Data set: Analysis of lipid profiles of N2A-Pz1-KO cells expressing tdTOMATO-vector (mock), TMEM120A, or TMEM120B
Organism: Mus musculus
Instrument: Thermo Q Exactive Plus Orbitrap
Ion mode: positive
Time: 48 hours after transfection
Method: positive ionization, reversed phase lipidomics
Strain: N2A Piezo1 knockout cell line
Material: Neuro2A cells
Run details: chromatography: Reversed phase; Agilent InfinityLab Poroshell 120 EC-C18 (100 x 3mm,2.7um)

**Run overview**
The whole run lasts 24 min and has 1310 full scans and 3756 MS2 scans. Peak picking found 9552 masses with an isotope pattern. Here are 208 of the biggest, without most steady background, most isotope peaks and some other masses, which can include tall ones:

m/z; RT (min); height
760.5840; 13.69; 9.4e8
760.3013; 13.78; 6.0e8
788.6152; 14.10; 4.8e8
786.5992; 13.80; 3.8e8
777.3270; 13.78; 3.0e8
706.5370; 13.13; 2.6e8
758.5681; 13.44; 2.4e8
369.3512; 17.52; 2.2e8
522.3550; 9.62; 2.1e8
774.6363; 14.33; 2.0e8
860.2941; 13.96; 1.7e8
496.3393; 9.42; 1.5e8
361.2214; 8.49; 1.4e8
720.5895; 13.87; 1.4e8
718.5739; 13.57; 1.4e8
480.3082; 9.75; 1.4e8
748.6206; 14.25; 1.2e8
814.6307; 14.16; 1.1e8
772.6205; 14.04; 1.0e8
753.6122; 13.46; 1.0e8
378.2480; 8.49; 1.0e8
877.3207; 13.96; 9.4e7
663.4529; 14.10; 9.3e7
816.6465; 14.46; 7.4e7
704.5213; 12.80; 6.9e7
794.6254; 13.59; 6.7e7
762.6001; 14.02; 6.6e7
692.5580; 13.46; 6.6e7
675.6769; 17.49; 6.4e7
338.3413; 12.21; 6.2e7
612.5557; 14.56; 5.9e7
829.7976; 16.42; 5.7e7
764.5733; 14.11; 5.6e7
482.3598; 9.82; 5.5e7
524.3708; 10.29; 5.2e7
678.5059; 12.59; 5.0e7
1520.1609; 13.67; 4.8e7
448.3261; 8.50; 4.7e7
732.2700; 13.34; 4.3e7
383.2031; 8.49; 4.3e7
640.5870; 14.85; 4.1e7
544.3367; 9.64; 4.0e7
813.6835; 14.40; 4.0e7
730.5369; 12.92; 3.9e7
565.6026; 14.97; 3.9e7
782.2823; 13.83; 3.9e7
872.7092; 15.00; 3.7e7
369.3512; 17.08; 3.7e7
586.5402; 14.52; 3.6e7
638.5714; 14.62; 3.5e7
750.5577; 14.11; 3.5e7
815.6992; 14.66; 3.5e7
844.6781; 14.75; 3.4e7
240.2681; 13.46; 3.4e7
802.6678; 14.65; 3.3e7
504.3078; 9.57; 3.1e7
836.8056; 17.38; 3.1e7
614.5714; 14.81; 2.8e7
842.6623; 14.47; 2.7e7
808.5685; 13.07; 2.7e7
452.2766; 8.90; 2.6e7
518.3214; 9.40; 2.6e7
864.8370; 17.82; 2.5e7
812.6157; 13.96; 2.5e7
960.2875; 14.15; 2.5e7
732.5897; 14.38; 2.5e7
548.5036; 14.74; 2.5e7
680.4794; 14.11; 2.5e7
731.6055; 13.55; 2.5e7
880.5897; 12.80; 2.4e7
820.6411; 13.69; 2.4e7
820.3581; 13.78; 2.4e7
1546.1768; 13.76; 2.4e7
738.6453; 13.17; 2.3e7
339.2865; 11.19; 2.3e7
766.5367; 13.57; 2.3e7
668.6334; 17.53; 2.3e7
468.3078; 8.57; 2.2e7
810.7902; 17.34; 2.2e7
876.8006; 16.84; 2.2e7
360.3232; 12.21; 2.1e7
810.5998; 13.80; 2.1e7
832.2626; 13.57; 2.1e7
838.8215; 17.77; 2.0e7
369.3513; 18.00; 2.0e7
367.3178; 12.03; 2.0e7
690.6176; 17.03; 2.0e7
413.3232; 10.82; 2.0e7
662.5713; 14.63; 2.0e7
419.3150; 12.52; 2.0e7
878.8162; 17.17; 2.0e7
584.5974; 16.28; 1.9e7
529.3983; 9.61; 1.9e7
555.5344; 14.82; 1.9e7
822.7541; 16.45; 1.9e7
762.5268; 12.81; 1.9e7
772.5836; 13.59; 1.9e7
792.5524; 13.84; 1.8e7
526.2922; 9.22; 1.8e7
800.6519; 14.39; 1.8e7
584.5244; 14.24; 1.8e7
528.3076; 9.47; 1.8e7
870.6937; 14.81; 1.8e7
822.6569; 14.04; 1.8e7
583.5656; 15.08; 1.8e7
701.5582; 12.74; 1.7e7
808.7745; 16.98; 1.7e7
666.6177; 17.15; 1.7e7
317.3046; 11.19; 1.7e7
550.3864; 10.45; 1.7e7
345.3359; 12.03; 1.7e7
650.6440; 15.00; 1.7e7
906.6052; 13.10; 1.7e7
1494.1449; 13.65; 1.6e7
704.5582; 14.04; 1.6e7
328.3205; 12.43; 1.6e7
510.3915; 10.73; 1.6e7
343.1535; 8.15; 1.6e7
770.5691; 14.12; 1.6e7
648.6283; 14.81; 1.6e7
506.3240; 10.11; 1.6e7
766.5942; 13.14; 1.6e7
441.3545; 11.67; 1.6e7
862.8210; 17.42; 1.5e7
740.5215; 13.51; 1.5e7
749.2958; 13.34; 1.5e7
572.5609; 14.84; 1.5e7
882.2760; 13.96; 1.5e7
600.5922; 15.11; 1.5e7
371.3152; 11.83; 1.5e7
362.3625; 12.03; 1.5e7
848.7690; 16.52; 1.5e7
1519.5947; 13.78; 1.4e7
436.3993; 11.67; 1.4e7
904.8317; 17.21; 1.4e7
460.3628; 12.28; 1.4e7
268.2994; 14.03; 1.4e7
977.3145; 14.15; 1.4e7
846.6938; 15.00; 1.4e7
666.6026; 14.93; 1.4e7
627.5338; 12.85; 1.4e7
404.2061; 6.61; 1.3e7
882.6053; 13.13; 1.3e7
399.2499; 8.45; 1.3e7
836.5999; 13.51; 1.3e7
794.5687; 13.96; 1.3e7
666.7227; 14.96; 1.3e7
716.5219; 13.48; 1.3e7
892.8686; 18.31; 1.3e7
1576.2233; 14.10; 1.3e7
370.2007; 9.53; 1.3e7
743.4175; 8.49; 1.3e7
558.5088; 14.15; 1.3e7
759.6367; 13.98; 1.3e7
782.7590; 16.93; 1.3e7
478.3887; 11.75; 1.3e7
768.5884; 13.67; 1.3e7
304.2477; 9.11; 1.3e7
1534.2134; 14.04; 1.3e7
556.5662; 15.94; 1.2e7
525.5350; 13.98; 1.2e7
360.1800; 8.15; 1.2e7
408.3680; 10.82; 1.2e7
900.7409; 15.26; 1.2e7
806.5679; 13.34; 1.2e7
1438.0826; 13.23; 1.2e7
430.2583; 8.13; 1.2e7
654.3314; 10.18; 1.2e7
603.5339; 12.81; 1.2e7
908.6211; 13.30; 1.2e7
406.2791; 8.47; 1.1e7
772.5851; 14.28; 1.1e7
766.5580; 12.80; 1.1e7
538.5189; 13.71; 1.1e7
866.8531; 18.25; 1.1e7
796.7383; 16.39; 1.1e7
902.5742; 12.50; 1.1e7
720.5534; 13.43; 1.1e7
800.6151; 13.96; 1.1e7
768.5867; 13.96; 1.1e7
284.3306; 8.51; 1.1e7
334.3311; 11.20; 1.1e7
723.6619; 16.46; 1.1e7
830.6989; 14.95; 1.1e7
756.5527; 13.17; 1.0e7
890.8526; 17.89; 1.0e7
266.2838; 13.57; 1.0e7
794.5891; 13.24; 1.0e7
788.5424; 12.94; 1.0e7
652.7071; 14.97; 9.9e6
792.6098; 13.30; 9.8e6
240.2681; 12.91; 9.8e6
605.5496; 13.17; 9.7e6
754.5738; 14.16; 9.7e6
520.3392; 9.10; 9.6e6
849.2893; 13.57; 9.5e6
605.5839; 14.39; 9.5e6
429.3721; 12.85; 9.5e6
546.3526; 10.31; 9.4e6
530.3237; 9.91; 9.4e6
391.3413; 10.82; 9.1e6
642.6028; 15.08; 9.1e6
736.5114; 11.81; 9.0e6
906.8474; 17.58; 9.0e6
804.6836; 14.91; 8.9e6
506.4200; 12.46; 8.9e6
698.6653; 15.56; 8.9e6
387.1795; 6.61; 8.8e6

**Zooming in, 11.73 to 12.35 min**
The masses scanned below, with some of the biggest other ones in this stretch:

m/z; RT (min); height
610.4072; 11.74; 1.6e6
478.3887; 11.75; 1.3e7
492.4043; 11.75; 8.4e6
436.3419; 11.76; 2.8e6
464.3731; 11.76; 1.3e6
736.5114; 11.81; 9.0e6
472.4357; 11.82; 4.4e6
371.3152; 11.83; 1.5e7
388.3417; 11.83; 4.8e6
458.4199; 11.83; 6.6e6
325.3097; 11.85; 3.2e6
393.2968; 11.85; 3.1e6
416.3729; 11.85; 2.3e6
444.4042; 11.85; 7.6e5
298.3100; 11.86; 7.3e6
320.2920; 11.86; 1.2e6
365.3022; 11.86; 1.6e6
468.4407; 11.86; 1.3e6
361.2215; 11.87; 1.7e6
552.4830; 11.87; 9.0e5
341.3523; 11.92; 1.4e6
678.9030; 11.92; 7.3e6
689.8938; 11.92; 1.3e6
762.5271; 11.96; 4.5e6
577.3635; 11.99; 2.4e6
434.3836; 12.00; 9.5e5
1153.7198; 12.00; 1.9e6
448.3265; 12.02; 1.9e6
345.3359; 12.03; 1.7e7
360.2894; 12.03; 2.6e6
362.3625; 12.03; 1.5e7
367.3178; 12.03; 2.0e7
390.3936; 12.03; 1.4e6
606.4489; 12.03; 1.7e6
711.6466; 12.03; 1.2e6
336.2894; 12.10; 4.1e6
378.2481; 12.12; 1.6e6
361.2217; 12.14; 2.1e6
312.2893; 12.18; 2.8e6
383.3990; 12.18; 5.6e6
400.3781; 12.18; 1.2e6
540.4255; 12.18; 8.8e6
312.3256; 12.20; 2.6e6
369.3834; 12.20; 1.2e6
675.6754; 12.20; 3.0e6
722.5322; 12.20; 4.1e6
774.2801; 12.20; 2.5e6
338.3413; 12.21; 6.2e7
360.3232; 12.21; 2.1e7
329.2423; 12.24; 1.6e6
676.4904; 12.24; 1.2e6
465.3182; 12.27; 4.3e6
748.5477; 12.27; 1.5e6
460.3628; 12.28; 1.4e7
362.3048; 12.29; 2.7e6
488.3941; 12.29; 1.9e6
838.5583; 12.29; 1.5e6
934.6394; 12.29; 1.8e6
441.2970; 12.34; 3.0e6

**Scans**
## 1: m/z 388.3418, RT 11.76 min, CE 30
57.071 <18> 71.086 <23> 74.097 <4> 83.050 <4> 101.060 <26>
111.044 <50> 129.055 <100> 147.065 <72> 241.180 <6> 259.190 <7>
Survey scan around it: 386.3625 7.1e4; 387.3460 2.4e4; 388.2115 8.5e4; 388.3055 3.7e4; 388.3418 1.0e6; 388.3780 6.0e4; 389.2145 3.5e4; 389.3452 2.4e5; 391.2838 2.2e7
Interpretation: C22H42O4, seen as [M+NH4]+; assigned to Di(2-ethylhexyl) adipate, CCCCC(CC)COC(=O)CCCCC(=O)OCC(CC)CCCC. Confidence 0.93. Class: Fatty Acyls.
Chance of each structure for C22H42O4 [M+NH4]+:
  Di(2-ethylhexyl) adipate, CCCCC(CC)COC(=O)CCCCC(=O)OCC(CC)CCCC, p=0.93
  something else, p=0.07
Peak assignments:
  57.071 C4H9+ (piece *CCCC)
  71.086 C5H11+
  83.050 C5H7O+
  101.060 C5H9O2+
  111.044 C6H7O2+
  129.055 C6H9O3+
  147.065 C6H11O4+

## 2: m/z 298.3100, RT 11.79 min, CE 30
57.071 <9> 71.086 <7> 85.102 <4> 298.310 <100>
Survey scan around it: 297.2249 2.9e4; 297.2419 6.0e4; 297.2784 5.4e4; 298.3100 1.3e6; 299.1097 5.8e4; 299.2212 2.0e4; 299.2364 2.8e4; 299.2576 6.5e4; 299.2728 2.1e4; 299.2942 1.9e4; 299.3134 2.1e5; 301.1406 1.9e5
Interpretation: Ion formula C19H40NO+; adduct and structure open. Confidence 1.00.
Peak assignments:
  57.071 C4H9+
  71.086 C5H11+
  85.102 C6H13+
  298.310 C19H40NO+ (precursor)

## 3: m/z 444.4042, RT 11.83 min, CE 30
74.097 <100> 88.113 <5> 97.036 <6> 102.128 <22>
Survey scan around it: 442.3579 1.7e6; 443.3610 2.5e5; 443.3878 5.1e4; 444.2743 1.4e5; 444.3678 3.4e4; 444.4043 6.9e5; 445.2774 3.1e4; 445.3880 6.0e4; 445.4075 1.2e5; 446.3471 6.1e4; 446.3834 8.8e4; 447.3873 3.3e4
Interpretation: Tentative composition C26H54NO4+. Confidence 0.73.

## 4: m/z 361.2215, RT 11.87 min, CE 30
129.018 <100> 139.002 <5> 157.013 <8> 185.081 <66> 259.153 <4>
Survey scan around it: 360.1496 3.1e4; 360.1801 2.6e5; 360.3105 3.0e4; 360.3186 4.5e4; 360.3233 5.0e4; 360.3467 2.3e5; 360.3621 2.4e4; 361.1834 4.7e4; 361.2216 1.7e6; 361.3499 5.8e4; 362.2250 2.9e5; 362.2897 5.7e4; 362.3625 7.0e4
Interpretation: Level 2: Tributyl citrate | C18H32O7 | [M+H]+ | CCCCOC(=O)CC(O)(CC(=O)OCCCC)C(=O)OCCCC.
Peak assignments:
  129.018 C5H5O4+
  157.013 C6H5O5+
  185.081 C9H13O4+

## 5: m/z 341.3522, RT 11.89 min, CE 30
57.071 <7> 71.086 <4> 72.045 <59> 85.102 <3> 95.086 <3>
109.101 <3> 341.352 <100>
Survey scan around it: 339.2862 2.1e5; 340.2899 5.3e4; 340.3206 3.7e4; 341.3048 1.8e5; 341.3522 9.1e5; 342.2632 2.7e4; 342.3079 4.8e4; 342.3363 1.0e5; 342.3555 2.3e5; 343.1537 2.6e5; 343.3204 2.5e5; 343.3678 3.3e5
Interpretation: C21H45N2O+ fits the precursor's mass; [M+H]+ of C21H44N2O. Structure not assigned.
Peak assignments:
  57.071 C4H9+
  71.086 C5H11+
  72.045 C3H6NO+
  85.102 C6H13+
  95.086 C7H11+
  109.101 C8H13+
  341.352 C21H45N2O+ (precursor)

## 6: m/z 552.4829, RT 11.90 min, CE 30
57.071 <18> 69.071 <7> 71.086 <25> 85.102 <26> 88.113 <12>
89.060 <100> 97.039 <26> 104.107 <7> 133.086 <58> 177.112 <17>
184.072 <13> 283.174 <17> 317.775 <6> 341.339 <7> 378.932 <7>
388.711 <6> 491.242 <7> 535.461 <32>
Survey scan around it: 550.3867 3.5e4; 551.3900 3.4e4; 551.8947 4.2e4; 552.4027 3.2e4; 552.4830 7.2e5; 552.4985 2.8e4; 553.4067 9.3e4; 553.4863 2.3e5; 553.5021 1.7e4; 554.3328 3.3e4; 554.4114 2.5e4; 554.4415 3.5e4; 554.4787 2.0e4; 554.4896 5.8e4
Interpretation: [M+NH4]+ of C30H62O7; a weak lead is CCCCCCCCCCCCCCCCCCOCCOCCOCCOCCOCCOCCO or something close to it. Confidence 0.63. Class: Organooxygen compounds.
Peak assignments:
  57.071 C4H9+
  69.071 C5H9+
  71.086 C5H11+
  85.102 C6H13+

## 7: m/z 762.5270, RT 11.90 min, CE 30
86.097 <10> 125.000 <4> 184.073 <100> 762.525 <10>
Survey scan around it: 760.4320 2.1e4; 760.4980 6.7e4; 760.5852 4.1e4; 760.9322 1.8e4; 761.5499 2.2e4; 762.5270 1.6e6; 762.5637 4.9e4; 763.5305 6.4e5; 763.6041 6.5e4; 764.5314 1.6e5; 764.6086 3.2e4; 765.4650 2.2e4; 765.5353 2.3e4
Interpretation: C40H77NO10P+; most likely C40H77NO10P as [M]+. No structure assigned. Confidence 0.72. Class: Glycerophospholipids.
Peak assignments:
  86.097 C5H12N+
  125.000 C2H6O4P+
  184.073 C5H15NO4P+
  762.525 C40H77NO10P+ (precursor)

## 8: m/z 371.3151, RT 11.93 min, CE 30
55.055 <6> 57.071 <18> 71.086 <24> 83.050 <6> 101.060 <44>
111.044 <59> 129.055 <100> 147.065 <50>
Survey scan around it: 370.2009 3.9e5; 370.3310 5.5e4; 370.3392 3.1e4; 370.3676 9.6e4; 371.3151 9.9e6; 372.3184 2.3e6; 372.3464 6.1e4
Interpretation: Elutes with scan 1, and the two masses fit one molecule, C22H42O4, as [M+NH4]+ there and [M+H]+ here. C22H42O4, seen as [M+H]+. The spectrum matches Di(2-ethylhexyl) adipate, CCCCC(CC)COC(=O)CCCCC(=O)OCC(CC)CCCC (MSI level 2).
Peak assignments:
  55.055 C4H7+
  57.071 C4H9+ (piece *CCCC)
  71.086 C5H11+
  83.050 C5H7O+
  101.060 C5H9O2+
  111.044 C6H7O2+
  129.055 C6H9O3+
  147.065 C6H11O4+

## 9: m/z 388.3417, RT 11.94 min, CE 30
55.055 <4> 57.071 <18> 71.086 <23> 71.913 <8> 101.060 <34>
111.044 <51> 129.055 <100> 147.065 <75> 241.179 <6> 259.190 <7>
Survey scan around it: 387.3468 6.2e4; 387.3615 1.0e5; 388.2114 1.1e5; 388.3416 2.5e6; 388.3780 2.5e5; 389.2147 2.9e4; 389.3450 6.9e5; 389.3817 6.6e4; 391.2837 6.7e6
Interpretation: C22H42O4, seen as [M+NH4]+; assigned to Di(2-ethylhexyl) adipate, CCCCC(CC)COC(=O)CCCCC(=O)OCC(CC)CCCC. Confidence 0.92. Class: Fatty Acyls.
Chance of each structure for C22H42O4 [M+NH4]+:
  Di(2-ethylhexyl) adipate, CCCCC(CC)COC(=O)CCCCC(=O)OCC(CC)CCCC, p=0.92
  something else, p=0.08
Peak assignments:
  55.055 C4H7+
  57.071 C4H9+ (piece *CCCC)
  71.086 C5H11+
  101.060 C5H9O2+
  111.044 C6H7O2+
  129.055 C6H9O3+
  147.065 C6H11O4+

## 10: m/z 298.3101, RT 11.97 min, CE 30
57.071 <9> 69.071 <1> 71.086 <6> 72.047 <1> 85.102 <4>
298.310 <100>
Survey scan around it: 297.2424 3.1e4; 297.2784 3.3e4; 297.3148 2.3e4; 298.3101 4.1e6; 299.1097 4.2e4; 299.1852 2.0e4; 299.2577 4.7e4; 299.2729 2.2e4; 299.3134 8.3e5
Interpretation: Ion formula C19H40NO+; adduct and structure open. Confidence 1.00.
Peak assignments:
  57.071 C4H9+
  69.071 C5H9+
  71.086 C5H11+
  85.102 C6H13+
  298.310 C19H40NO+ (precursor)

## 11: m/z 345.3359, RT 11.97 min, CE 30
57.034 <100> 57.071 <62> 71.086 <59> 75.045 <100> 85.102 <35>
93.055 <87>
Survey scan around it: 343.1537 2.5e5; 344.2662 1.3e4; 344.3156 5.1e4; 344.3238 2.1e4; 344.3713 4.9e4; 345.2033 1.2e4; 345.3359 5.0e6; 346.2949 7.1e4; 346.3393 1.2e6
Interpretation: MG O-18:0, C21H44O3, [M+H]+ (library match). The spectrum gives chain length, not branching or attachment site. Belongs to ether monoacylglycerol.
Peak assignments:
  57.034 C3H5O+
  57.071 C4H9+
  71.086 C5H11+
  75.045 C3H7O2+
  85.102 C6H13+
  93.055 C3H9O3+

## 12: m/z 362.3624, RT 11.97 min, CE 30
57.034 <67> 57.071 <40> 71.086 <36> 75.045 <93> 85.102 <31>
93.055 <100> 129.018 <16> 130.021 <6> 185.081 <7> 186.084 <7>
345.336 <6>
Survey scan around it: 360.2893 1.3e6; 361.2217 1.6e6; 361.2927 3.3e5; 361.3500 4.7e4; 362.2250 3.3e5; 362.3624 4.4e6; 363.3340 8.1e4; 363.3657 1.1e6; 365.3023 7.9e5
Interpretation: Appears at about the same time as scan 11, and the two masses fit one molecule, C21H44O3, as [M+H]+ there and [M+NH4]+ here. [M+NH4]+ of MG O-18:0, C21H44O3. Confidence 1.00.
Peak assignments:
  57.034 C3H5O+
  57.071 C4H9+
  71.086 C5H11+
  75.045 C3H7O2+
  85.102 C6H13+
  93.055 C3H9O3+
  345.336 C21H45O3+

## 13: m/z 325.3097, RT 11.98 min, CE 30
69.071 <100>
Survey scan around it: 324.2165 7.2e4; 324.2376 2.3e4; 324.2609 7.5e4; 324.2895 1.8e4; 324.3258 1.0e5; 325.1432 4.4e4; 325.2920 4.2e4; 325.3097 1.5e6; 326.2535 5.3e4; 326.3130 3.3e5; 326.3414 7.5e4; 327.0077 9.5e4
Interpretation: Ion formula C21H41O2+; adduct and structure open. Confidence 0.99.
Peak assignments:
  69.071 C5H9+

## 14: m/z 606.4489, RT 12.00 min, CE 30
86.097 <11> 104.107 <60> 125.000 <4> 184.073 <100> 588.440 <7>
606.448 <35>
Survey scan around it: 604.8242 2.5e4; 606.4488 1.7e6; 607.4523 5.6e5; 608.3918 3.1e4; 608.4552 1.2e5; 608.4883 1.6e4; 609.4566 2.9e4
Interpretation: Lipid: LPC 24:1 (C32H64NO7P, [M+H]+).
Peak assignments:
  86.097 C5H12N+
  104.107 C5H14NO+
  125.000 C2H6O4P+
  184.073 C5H15NO4P+
  588.440 C32H63NO6P+
  606.448 C32H65NO7P+ (precursor)

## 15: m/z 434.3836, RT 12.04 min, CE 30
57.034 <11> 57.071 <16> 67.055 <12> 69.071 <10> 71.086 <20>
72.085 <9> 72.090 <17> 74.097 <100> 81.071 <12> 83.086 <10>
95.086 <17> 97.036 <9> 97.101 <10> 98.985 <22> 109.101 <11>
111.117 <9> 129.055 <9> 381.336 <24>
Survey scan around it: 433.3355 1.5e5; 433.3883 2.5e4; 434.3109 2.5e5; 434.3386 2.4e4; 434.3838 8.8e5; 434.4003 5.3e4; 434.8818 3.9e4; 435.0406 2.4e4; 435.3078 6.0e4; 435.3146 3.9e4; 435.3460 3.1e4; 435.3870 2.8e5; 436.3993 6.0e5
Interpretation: Tentative composition C24H52NO5+. Another ion of the same compound would help confirm this. Confidence 0.62.
Peak assignments:
  57.034 C3H5O+
  57.071 C4H9+
  67.055 C5H7+
  69.071 C5H9+
  71.086 C5H11+
  74.097 C4H12N+
  81.071 C6H9+
  83.086 C6H11+
  95.086 C7H11+
  97.101 C7H13+
  109.101 C8H13+
  111.117 C8H15+
  129.055 C6H9O3+
  381.336 C24H45O3+

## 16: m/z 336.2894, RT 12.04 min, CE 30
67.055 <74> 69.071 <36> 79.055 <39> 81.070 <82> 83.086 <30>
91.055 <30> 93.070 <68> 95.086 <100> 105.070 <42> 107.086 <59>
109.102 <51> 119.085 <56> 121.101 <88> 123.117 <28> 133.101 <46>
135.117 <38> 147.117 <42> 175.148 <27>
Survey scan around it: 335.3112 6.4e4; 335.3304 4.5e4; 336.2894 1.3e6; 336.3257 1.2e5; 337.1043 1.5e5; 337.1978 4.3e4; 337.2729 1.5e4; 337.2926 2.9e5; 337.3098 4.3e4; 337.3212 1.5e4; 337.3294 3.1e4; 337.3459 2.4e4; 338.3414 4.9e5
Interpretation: Ion formula C21H38NO2+; adduct and structure open. Confidence 1.00.
Peak assignments:
  67.055 C5H7+
  69.071 C5H9+
  79.055 C6H7+
  81.070 C6H9+
  83.086 C6H11+
  91.055 C7H7+
  93.070 C7H9+
  95.086 C7H11+
  105.070 C8H9+
  107.086 C8H11+
  109.102 C8H13+
  119.085 C9H11+
  121.101 C9H13+
  123.117 C9H15+
  133.101 C10H13+
  135.117 C10H15+
  147.117 C11H15+
  175.148 C13H19+

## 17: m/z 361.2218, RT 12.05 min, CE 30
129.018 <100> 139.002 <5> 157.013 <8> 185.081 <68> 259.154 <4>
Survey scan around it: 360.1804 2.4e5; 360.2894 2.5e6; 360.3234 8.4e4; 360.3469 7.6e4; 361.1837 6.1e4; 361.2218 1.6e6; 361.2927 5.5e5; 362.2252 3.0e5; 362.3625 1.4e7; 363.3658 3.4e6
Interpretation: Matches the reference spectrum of Tributyl citrate. Formula C18H32O7, ion [M+H]+, structure CCCCOC(=O)CC(O)(CC(=O)OCCCC)C(=O)OCCCC.
Peak assignments:
  129.018 C5H5O4+
  157.013 C6H5O5+
  185.081 C9H13O4+

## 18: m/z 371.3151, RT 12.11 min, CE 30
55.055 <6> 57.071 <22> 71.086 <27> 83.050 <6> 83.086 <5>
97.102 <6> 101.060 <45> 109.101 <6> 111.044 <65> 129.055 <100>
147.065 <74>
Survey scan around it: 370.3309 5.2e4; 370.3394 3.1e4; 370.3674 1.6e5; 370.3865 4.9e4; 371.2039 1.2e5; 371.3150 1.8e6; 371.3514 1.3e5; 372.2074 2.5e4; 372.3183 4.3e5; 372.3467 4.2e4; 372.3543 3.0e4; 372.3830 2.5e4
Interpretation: This mass peaks at the same time as that of scan 1, and the two masses fit one molecule, C22H42O4, as [M+NH4]+ there and [M+H]+ here. C22H42O4, seen as [M+H]+. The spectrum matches Di(2-ethylhexyl) adipate, CCCCC(CC)COC(=O)CCCCC(=O)OCC(CC)CCCC (MSI level 2). Compound class: Lipids and lipid-like molecules > Fatty Acyls.
Peak assignments:
  55.055 C4H7+
  57.071 C4H9+ (piece *CCCC)
  71.086 C5H11+
  83.050 C5H7O+
  101.060 C5H9O2+
  111.044 C6H7O2+
  129.055 C6H9O3+
  147.065 C6H11O4+

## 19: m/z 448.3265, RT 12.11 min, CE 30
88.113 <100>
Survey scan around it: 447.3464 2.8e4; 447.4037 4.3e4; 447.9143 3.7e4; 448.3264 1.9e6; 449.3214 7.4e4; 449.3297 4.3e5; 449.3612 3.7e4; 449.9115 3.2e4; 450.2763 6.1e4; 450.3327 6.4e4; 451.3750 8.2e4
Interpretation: Fragments with one fitting formula: 88.113 C5H14N+. Candidate ion formulas, none certain: C23H46NO7+, score 0.83. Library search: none.

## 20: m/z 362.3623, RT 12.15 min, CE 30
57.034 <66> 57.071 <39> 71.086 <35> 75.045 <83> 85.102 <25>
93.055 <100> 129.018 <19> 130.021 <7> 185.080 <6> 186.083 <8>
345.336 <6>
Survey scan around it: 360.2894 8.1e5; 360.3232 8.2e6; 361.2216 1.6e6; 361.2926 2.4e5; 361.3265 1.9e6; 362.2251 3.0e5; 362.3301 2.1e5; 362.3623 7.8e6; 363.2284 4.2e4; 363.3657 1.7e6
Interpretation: Appears at about the same time as scan 11, and together they fit one molecule, C21H44O3, as [M+H]+ there and [M+NH4]+ here. [M+NH4]+ of MG O-18:0, C21H44O3. Confidence 1.00.
Peak assignments:
  57.034 C3H5O+
  57.071 C4H9+
  71.086 C5H11+
  75.045 C3H7O2+
  85.102 C6H13+
  93.055 C3H9O3+

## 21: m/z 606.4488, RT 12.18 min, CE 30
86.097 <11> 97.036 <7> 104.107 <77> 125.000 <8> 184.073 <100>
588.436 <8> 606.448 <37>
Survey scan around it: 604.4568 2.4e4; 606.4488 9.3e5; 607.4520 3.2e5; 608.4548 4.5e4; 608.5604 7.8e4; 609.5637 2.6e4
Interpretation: Fragments are those of a lysophosphatidylcholine. Mass fits LPC 24:1, C32H64NO7P, as [M+H]+. The chain is known only by its carbons and double bonds.
Peak assignments:
  86.097 C5H12N+
  104.107 C5H14NO+
  125.000 C2H6O4P+
  184.073 C5H15NO4P+
  606.448 C32H65NO7P+ (precursor)

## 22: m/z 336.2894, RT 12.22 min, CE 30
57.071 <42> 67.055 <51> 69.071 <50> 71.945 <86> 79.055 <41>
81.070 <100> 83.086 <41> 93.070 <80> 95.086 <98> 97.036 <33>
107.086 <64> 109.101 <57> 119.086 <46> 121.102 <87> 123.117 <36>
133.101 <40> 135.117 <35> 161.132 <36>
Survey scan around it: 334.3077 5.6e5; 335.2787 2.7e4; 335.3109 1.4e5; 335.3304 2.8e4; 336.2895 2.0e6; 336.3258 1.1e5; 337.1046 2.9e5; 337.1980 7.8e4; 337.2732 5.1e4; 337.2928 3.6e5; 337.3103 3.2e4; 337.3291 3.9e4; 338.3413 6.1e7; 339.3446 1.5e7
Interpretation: A weak lead: FA 20:4 methyl ester, C21H34O2, [M+NH4]+. Confidence 0.51.
Peak assignments:
  57.071 C4H9+
  67.055 C5H7+
  69.071 C5H9+
  79.055 C6H7+
  81.070 C6H9+
  83.086 C6H11+
  93.070 C7H9+
  95.086 C7H11+
  107.086 C8H11+
  109.101 C8H13+
  119.086 C9H11+
  121.102 C9H13+
  123.117 C9H15+
  133.101 C10H13+
  135.117 C10H15+

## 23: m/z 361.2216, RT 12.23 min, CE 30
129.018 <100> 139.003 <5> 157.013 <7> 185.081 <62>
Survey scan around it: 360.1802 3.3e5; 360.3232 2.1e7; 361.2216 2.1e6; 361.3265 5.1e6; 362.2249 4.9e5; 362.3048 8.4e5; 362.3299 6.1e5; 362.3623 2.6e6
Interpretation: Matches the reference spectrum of Tributyl citrate. Formula C18H32O7, ion [M+H]+, structure CCCCOC(=O)CC(O)(CC(=O)OCCCC)C(=O)OCCCC. Belongs to Organic acids and derivatives / Carboxylic acids and derivatives.
Peak assignments:
  129.018 C5H5O4+
  157.013 C6H5O5+
  185.081 C9H13O4+

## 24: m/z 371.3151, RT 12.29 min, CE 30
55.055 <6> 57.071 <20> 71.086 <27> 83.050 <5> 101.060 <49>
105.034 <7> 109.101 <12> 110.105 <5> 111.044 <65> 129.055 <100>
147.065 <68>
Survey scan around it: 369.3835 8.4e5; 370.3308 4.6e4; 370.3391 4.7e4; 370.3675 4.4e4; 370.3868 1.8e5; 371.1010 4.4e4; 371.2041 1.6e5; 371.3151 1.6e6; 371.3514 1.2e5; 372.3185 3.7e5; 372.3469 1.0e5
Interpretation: This mass peaks at the same time as that of scan 1, and the two masses fit one molecule, C22H42O4, as [M+NH4]+ there and [M+H]+ here. Level 2: Di(2-ethylhexyl) adipate | C22H42O4 | [M+H]+ | C(CCCC(=O)OCC(CC)CCCC)C(=O)OCC(CC)CCCC. (Lipids and lipid-like molecules / Fatty Acyls).
Peak assignments:
  55.055 C4H7+
  57.071 C4H9+ (piece *CCCC)
  71.086 C5H11+
  83.050 C5H7O+
  101.060 C5H9O2+
  111.044 C6H7O2+
  129.055 C6H9O3+
  147.065 C6H11O4+

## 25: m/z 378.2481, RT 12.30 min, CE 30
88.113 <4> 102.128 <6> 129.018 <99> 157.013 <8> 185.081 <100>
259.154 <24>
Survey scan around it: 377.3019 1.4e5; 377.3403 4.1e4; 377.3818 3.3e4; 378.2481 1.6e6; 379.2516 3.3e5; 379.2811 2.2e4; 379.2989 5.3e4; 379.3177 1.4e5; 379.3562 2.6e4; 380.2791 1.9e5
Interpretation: [M+NH4]+ of C18H32O7; probably Tributyl citrate, CCCCOC(=O)CC(O)(CC(=O)OCCCC)C(=O)OCCCC or a near isomer. Confidence 0.82.
Chance of each structure for C18H32O7 [M+NH4]+:
  Tributyl citrate, CCCCOC(=O)CC(O)(CC(=O)OCCCC)C(=O)OCCCC, p=0.39
  tris(2-methylpropyl) 2-hydroxypropane-1,2,3-tricarboxylate, CC(C)COC(=O)CC(O)(CC(=O)OCC(C)C)C(=O)OCC(C)C, p=0.04
  something else, p=0.57
Peak assignments:
  129.018 C5H5O4+
  157.013 C6H5O5+
  185.081 C9H13O4+

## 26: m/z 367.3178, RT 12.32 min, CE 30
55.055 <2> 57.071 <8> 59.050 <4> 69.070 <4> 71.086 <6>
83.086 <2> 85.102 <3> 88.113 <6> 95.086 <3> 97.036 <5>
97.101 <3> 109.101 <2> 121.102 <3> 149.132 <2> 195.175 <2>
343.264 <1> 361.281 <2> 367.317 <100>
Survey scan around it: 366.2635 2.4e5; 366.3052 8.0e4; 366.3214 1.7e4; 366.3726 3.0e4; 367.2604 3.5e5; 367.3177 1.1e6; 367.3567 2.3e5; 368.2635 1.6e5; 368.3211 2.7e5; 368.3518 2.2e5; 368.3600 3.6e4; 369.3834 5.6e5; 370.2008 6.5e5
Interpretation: This mass peaks at the same time as that of scan 11, and the two masses fit one molecule, C21H44O3, as [M+H]+ there and [M+Na]+ here. [M+Na]+ of MG O-18:0, C21H44O3. Another ion of the same compound would help confirm this. Confidence 0.93.
Peak assignments:
  55.055 C4H7+
  57.071 C4H9+
  59.050 C3H7O+
  69.070 C5H9+
  71.086 C5H11+
  83.086 C6H11+
  85.102 C6H13+
  95.086 C7H11+
  97.101 C7H13+
  109.101 C8H13+
  121.102 C9H13+
  149.132 C11H17+
  195.175 C13H23O+
  367.317 C21H44NaO3+ (precursor)

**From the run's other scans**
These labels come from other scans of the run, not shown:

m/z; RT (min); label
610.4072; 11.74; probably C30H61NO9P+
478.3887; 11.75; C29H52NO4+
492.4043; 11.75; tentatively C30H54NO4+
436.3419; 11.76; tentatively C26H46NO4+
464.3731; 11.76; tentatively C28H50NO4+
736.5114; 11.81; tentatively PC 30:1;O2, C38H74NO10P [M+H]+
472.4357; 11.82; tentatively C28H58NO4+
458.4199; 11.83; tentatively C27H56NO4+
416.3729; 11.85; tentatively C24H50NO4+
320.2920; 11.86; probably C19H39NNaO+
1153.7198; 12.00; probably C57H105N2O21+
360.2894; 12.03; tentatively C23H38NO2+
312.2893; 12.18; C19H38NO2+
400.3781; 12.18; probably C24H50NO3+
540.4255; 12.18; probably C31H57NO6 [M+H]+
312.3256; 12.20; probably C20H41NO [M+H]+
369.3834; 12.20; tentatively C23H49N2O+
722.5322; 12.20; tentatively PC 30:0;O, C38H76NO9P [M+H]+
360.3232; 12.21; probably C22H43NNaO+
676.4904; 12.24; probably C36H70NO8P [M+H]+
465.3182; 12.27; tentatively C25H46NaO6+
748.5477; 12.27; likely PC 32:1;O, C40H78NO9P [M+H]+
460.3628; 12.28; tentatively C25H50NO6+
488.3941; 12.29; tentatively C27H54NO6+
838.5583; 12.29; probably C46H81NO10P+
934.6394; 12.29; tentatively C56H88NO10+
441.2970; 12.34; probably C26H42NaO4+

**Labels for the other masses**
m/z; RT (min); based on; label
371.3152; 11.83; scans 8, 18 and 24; putatively Di(2-ethylhexyl) adipate, C22H42O4 [M+H]+, usually a lab contaminant
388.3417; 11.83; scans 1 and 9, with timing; probably [M+NH4]+ of the molecule that gives 371.3152 (putatively Di(2-ethylhexyl) adipate), usually a lab contaminant
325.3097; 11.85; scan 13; C21H41O2+
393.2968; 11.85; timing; probably [M+Na]+ of the molecule that gives 371.3152 (putatively Di(2-ethylhexyl) adipate), usually a lab contaminant
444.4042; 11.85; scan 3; tentatively C26H54NO4+
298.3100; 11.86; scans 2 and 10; C19H40NO+
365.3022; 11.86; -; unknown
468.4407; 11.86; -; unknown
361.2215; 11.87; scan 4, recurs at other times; putatively Tributyl citrate, C18H32O7 [M+H]+, usually a lab contaminant (perhaps background, or a peak's tail)
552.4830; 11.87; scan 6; tentatively CCCCCCCCCCCCCCCCCCOCCOCCOCCOCCOCCOCCO or an isomer, C30H62O7 [M+NH4]+, usually a lab contaminant
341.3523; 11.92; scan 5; probably C21H44N2O [M+H]+
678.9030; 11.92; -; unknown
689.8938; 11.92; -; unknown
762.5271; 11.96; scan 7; probably C40H77NO10P [M]+
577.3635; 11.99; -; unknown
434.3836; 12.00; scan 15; tentatively C24H52NO5+
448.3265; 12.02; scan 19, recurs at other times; unknown (perhaps background, or a peak's tail)
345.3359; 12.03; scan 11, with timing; probably [M+H]+ of the molecule that gives 367.3178 (likely MG O-18:0)
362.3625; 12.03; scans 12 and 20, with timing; probably [M+NH4]+ of the molecule that gives 367.3178 (likely MG O-18:0)
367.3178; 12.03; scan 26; likely MG O-18:0, C21H44O3 [M+Na]+
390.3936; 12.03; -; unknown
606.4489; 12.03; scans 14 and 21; LPC 24:1, C32H64NO7P [M+H]+
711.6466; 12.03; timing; probably [2M+Na]+ of the molecule that gives 367.3178 (likely MG O-18:0)
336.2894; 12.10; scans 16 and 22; tentatively FA 20:4 methyl ester, C21H34O2 [M+NH4]+
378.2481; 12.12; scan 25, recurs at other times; likely Tributyl citrate or an isomer, C18H32O7 [M+NH4]+, usually a lab contaminant (perhaps background, or a peak's tail)
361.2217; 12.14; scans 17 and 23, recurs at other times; putatively Tributyl citrate, C18H32O7 [M+H]+, usually a lab contaminant (perhaps background, or a peak's tail)
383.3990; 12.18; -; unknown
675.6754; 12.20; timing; probably [2M+H]+ of the molecule that gives 360.3232 (C22H43NO)
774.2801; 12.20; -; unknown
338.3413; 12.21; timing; probably [M+H]+ of the molecule that gives 360.3232 (C22H43NO)
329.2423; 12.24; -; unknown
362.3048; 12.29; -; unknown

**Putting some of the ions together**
- At 11.83 min, 3 masses probably come from one molecule, putatively Di(2-ethylhexyl) adipate (C22H42O4), usually a lab contaminant: 371.3152 [M+H]+, 393.2968 [M+Na]+ and 388.3417 [M+NH4]+.
- At 12.03 min, 4 masses probably come from one molecule, likely MG O-18:0 (C21H44O3): 367.3178 [M+Na]+, 345.3359 [M+H]+, 362.3625 [M+NH4]+ and 711.6466 [2M+Na]+.
- At 12.21 min, 3 masses probably come from one molecule, C22H43NO: 360.3232 [M+Na]+, 338.3413 [M+H]+ and 675.6754 [2M+H]+.